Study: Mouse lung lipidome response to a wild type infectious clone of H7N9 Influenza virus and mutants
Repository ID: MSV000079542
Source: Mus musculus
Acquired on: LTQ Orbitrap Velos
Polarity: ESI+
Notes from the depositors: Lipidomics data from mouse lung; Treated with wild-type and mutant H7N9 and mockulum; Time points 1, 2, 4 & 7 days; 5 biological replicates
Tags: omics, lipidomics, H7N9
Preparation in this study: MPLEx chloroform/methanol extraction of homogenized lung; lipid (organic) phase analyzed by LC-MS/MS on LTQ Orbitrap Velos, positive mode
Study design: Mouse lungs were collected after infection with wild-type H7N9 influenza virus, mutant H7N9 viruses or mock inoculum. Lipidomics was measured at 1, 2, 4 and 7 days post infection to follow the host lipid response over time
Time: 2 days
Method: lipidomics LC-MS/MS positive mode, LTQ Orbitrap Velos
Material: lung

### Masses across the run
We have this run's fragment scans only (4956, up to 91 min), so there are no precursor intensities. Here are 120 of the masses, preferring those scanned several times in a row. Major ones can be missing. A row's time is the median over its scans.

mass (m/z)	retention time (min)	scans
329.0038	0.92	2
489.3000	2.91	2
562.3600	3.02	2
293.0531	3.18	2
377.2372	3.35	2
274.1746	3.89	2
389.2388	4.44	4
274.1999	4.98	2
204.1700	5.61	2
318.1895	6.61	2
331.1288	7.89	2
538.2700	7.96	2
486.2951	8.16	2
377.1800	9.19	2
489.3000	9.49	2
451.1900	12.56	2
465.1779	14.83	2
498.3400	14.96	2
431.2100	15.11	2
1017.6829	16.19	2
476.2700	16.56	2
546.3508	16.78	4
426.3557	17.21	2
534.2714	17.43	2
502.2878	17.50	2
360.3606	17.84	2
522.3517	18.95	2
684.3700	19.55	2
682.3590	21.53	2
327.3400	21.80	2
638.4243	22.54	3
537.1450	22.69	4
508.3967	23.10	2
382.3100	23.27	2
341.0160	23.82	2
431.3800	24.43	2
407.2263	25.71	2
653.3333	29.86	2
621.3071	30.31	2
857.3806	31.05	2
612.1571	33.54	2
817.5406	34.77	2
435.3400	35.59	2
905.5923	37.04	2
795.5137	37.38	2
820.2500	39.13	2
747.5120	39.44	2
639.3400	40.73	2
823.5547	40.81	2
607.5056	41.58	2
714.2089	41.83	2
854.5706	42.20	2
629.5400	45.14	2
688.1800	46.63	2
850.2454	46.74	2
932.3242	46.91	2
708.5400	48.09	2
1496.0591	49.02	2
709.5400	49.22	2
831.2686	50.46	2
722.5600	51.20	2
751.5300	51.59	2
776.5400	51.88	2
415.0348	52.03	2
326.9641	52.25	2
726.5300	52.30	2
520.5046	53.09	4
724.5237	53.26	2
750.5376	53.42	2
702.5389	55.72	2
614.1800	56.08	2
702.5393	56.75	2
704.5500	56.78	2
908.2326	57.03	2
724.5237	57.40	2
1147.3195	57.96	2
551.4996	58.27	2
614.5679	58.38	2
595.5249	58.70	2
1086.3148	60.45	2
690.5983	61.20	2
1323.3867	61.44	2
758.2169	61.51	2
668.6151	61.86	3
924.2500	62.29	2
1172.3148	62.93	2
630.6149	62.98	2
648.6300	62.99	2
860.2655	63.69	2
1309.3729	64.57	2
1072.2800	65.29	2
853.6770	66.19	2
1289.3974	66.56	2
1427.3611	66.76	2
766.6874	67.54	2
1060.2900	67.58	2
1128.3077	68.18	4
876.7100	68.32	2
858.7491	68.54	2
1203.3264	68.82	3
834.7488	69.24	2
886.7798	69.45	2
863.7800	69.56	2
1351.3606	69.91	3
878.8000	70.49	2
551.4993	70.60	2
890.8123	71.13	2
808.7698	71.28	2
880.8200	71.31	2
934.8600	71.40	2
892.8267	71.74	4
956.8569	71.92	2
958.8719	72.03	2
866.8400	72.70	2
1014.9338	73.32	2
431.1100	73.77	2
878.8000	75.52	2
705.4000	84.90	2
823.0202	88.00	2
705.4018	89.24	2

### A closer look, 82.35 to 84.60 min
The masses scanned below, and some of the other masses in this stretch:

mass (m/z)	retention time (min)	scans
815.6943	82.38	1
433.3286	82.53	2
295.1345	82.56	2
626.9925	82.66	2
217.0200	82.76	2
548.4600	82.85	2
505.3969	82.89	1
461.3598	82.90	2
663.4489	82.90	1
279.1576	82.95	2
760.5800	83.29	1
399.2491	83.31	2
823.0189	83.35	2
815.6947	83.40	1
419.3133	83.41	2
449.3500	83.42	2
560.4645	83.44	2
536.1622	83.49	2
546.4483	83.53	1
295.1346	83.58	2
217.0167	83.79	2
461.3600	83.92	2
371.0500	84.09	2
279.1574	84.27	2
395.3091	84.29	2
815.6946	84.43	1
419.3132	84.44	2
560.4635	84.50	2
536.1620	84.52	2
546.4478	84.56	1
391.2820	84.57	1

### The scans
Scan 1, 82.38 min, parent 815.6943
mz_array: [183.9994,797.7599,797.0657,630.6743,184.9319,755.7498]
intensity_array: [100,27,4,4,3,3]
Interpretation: The ion is C47H96N2O6P+.
Peaks:
  183.9994 C3H7NO6P+

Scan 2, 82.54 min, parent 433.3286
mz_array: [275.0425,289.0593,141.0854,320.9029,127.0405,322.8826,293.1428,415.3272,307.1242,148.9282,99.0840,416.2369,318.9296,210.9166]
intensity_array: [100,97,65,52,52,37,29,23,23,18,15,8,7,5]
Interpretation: Best ion formula, uncertain: C27H45O4+. This scan alone may not settle the call. Some main peaks are unassigned, so the spectrum may be mixed.

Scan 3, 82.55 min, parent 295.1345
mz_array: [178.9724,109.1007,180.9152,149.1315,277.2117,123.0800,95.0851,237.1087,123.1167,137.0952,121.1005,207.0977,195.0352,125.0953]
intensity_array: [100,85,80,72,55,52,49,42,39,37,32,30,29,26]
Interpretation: Small ions: 149.1315 C11H17+, 123.1167 C9H15+, 123.0800 C8H11O+, 121.1005 C9H13+, 109.1007 C8H13+, 95.0851 C7H11+.

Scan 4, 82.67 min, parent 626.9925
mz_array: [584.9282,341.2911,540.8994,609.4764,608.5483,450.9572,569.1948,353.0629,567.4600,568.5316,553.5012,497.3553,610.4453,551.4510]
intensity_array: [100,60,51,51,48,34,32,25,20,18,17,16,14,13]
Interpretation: Reads as inorganic or metal-containing ion. This scan alone may not settle the call.

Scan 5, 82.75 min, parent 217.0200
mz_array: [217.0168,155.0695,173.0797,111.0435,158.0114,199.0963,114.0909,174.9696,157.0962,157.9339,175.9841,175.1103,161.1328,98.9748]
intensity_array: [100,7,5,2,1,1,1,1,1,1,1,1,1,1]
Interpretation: Unknown.

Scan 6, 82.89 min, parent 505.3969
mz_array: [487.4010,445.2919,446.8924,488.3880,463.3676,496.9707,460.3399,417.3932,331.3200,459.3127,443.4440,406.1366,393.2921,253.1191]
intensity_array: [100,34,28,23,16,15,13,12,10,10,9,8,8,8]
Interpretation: Best ion formula, uncertain: C30H53N2O4+. This scan alone may not settle the call. Some main peaks are unassigned, so the spectrum may be mixed.

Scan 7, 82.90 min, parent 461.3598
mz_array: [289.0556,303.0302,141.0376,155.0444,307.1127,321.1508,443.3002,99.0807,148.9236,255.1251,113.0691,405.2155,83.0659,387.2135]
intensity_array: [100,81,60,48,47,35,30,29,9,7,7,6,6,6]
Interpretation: The ion is C29H49O4+. This scan alone may not settle the call. Some main peaks are unassigned, so the spectrum may be mixed.

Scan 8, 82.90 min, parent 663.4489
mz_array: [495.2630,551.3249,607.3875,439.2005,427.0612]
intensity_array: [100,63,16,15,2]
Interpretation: [M+H]+ of C42H63O4P, probably Tris(2,4-di-tert-butylphenyl)phosphate, CC(C)(C)c1ccc(OP(=O)(Oc2ccc(C(C)(C)C)cc2C(C)(C)C)Oc2ccc(C(C)(C)C)cc2C(C)(C)C)c(C(C)(C)C)c1.
Chance of each structure for C42H63O4P [M+H]+:
  0.80 Tris(2,4-di-tert-butylphenyl)phosphate, CC(C)(C)c1ccc(OP(=O)(Oc2ccc(C(C)(C)C)cc2C(C)(C)C)Oc2ccc(C(C)(C)C)cc2C(C)(C)C)c(C(C)(C)C)c1
  0.04 tris(3,5-ditert-butylphenyl) phosphate, CC(C)(C)c1cc(OP(=O)(Oc2cc(C(C)(C)C)cc(C(C)(C)C)c2)Oc2cc(C(C)(C)C)cc(C(C)(C)C)c2)cc(C(C)(C)C)c1
  0.16 other
Peaks:
  439.2005 C26H32O4P+
  495.2630 C30H40O4P+
  551.3249 C34H48O4P+
  607.3875 C38H56O4P+ (loss of C4H8)

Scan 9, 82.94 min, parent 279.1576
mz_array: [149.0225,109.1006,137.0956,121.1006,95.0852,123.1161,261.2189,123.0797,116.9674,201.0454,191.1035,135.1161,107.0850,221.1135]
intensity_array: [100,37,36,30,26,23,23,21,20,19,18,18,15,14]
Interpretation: The ion is C16H23O4+.
Peaks:
  95.0852 C7H11+
  107.0850 C8H11+
  109.1006 C8H13+
  121.1006 C9H13+
  123.0797 C8H11O+
  123.1161 C9H15+
  135.1161 C10H15+
  137.0956 C9H13O+
  149.0225 C8H5O3+

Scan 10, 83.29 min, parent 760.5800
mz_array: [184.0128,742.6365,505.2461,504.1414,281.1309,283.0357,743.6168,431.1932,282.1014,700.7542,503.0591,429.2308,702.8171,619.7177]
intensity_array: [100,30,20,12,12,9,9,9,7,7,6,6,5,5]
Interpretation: The ion is C42H83NO8P+.

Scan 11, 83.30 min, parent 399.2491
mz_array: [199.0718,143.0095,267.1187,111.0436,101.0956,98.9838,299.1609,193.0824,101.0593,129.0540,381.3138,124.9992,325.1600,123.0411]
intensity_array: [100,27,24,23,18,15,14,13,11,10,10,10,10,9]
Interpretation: [M+H]+ of C18H39O7P; probably Tri(butoxyethyl)phosphate, CCCCOCCOP(=O)(OCCOCCCC)OCCOCCCC or a near isomer.
Chance of each structure for C18H39O7P [M+H]+:
  0.40 Tri(butoxyethyl)phosphate, CCCCOCCOP(=O)(OCCOCCCC)OCCOCCCC
  0.60 other
Peaks:
  98.9838 H4O4P+
  101.0593 C5H9O2+
  101.0956 C6H13O+
  111.0436 C6H7O2+
  124.9992 C2H6O4P+
  129.0540 C6H9O3+
  143.0095 C2H8O5P+
  199.0718 C6H16O5P+
  299.1609 C12H28O6P+

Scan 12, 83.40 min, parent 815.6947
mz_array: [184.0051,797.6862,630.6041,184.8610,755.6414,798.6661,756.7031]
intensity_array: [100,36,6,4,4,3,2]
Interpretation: Best ion formula, uncertain: C47H96N2O6P+. This scan alone may not settle the call.

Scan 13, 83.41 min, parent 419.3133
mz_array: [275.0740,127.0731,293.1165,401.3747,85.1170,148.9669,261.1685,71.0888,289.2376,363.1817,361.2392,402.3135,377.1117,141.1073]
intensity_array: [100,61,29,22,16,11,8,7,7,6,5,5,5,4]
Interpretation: Best ion formula, uncertain: C26H43O4+. This scan alone may not settle the call. Some main peaks are unassigned, so the spectrum may be mixed.

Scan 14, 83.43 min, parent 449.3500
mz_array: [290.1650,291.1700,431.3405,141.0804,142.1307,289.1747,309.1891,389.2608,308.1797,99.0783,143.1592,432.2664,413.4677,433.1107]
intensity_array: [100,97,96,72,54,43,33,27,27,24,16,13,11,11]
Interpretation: Best ion formula, uncertain: C30H45N2O+. Some main peaks are unassigned, so the spectrum may be mixed.

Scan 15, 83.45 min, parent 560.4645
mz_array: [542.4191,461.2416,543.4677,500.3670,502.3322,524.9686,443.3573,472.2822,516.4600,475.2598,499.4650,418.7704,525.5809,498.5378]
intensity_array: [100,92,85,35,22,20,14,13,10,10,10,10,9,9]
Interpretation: The ion is C35H62NO4+. This scan alone may not settle the call.

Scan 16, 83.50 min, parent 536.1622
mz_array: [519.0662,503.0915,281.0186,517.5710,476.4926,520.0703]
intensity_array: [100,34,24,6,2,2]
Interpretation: Reads as siloxane background ion. This scan alone may not settle the call.

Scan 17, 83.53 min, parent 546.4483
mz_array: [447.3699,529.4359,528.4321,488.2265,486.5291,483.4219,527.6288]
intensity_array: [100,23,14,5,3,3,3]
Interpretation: Best ion formula, uncertain: C34H60NO4+. This scan alone may not settle the call.
Peaks:
  447.3699 C28H49NO3+•

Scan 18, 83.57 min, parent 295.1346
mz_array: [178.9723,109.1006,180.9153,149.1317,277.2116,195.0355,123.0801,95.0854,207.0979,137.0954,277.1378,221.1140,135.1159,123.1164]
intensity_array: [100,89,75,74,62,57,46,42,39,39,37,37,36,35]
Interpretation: Small ions: 149.1317 C11H17+, 137.0954 C9H13O+, 135.1159 C10H15+, 123.1164 C9H15+, 123.0801 C8H11O+, 109.1006 C8H13+, 95.0854 C7H11+.

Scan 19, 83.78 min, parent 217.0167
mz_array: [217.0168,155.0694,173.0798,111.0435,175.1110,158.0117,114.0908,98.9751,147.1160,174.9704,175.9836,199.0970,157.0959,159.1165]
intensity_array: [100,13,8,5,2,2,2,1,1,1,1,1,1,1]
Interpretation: Precursor loses C3H6 to 174.9704. Small ions: 111.0435 C6H7O2+.

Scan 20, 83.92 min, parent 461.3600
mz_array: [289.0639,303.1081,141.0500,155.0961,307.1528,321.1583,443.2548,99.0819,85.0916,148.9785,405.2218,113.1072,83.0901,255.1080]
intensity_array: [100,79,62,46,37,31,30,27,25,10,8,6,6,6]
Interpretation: The ion is C29H49O4+. This scan alone may not settle the call. Some main peaks are unassigned, so the spectrum may be mixed.

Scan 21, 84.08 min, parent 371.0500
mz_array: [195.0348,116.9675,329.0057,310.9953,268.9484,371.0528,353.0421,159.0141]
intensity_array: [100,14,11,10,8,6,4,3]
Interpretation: Candidate ion formulas, none certain: C15H16FN2O4S2+ 0.36.

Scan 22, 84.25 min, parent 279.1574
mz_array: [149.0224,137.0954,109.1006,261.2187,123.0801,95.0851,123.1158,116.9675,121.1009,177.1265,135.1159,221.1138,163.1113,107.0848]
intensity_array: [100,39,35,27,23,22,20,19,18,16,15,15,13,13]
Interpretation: Likely formula C16H22O4 ([M+H]+, ion C16H23O4+).
Peaks:
  95.0851 C7H11+
  107.0848 C8H11+
  109.1006 C8H13+
  121.1009 C9H13+
  123.0801 C8H11O+
  123.1158 C9H15+
  135.1159 C10H15+
  137.0954 C9H13O+
  149.0224 C8H5O3+
  163.1113 C11H15O+
  177.1265 C12H17O+

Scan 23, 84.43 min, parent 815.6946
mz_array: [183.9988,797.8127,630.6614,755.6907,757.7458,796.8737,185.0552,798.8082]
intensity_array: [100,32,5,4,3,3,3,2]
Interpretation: Best ion formula, uncertain: C47H96N2O6P+. This scan alone may not settle the call.
Peaks:
  183.9988 C3H7NO6P+

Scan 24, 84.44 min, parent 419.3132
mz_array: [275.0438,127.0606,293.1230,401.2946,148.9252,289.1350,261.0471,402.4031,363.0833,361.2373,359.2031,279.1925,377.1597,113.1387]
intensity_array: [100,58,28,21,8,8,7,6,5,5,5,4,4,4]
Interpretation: The ion is C26H43O4+. This scan alone may not settle the call. Some main peaks are unassigned, so the spectrum may be mixed.

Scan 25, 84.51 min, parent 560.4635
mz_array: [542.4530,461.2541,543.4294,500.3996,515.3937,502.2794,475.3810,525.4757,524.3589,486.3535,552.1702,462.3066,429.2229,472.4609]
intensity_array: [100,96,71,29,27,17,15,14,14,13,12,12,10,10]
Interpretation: Best ion formula, uncertain: C35H62NO4+.

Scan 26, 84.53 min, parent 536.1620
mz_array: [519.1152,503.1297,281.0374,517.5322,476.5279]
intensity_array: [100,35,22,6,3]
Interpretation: Reads as siloxane background ion. This scan alone may not settle the call.

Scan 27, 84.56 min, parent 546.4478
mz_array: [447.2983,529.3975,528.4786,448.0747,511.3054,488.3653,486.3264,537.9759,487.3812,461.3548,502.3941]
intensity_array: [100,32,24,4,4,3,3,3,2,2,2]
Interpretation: Best ion formula, uncertain: C34H60NO4+. This scan alone may not settle the call. Some main peaks are unassigned, so the spectrum may be mixed.

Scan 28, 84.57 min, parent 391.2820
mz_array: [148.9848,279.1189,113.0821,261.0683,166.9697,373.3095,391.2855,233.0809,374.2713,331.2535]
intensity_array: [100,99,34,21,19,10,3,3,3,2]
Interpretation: Best ion formula, uncertain: C24H39O4+. This scan alone may not settle the call. Some main peaks are unassigned, so the spectrum may be mixed.

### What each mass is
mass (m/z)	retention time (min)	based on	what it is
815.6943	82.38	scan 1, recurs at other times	C47H96N2O6P+ (perhaps background, or a peak's tail)
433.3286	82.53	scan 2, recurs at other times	tentatively C27H45O4+ (the spectrum may be mixed) (perhaps background, or a peak's tail)
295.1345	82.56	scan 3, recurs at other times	unassigned (perhaps background, or a peak's tail)
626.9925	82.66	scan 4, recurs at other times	probably an inorganic or metal-containing ion (perhaps background, or a peak's tail)
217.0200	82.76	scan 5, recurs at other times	unassigned (perhaps background, or a peak's tail)
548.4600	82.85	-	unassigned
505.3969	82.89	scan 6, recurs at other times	tentatively C30H53N2O4+ (the spectrum may be mixed) (perhaps background, or a peak's tail)
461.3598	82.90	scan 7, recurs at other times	probably C29H49O4+ (the spectrum may be mixed) (perhaps background, or a peak's tail)
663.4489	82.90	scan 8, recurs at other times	likely Tris(2,4-di-tert-butylphenyl)phosphate, C42H63O4P [M+H]+, usually a lab contaminant (perhaps background, or a peak's tail)
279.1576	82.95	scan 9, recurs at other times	C16H23O4+ (perhaps background, or a peak's tail)
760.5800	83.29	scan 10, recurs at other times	C42H83NO8P+ (perhaps background, or a peak's tail)
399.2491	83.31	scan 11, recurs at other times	likely Tri(butoxyethyl)phosphate or an isomer, C18H39O7P [M+H]+, usually a lab contaminant (perhaps background, or a peak's tail)
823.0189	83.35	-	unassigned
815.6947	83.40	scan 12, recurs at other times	tentatively C47H96N2O6P+ (perhaps background, or a peak's tail)
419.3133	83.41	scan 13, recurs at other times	tentatively C26H43O4+ (the spectrum may be mixed) (perhaps background, or a peak's tail)
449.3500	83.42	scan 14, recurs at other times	tentatively C30H45N2O+ (the spectrum may be mixed) (perhaps background, or a peak's tail)
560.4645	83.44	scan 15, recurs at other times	probably C35H62NO4+ (perhaps background, or a peak's tail)
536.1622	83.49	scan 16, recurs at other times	probably a siloxane background ion (perhaps background, or a peak's tail)
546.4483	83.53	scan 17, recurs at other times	tentatively C34H60NO4+ (perhaps background, or a peak's tail)
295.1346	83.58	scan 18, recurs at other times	unassigned (perhaps background, or a peak's tail)
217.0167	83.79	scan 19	unassigned
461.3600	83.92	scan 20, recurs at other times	probably C29H49O4+ (the spectrum may be mixed) (perhaps background, or a peak's tail)
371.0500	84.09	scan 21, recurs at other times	unassigned (perhaps background, or a peak's tail)
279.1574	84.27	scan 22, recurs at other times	probably C16H22O4 [M+H]+ (perhaps background, or a peak's tail)
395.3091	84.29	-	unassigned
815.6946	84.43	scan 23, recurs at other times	tentatively C47H96N2O6P+ (perhaps background, or a peak's tail)
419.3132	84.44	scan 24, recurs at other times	probably C26H43O4+ (the spectrum may be mixed) (perhaps background, or a peak's tail)
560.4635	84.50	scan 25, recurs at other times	tentatively C35H62NO4+ (perhaps background, or a peak's tail)
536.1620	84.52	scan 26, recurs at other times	probably a siloxane background ion (perhaps background, or a peak's tail)
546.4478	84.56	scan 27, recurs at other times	tentatively C34H60NO4+ (the spectrum may be mixed) (perhaps background, or a peak's tail)
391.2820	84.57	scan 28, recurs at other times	tentatively C24H39O4+ (the spectrum may be mixed) (perhaps background, or a peak's tail)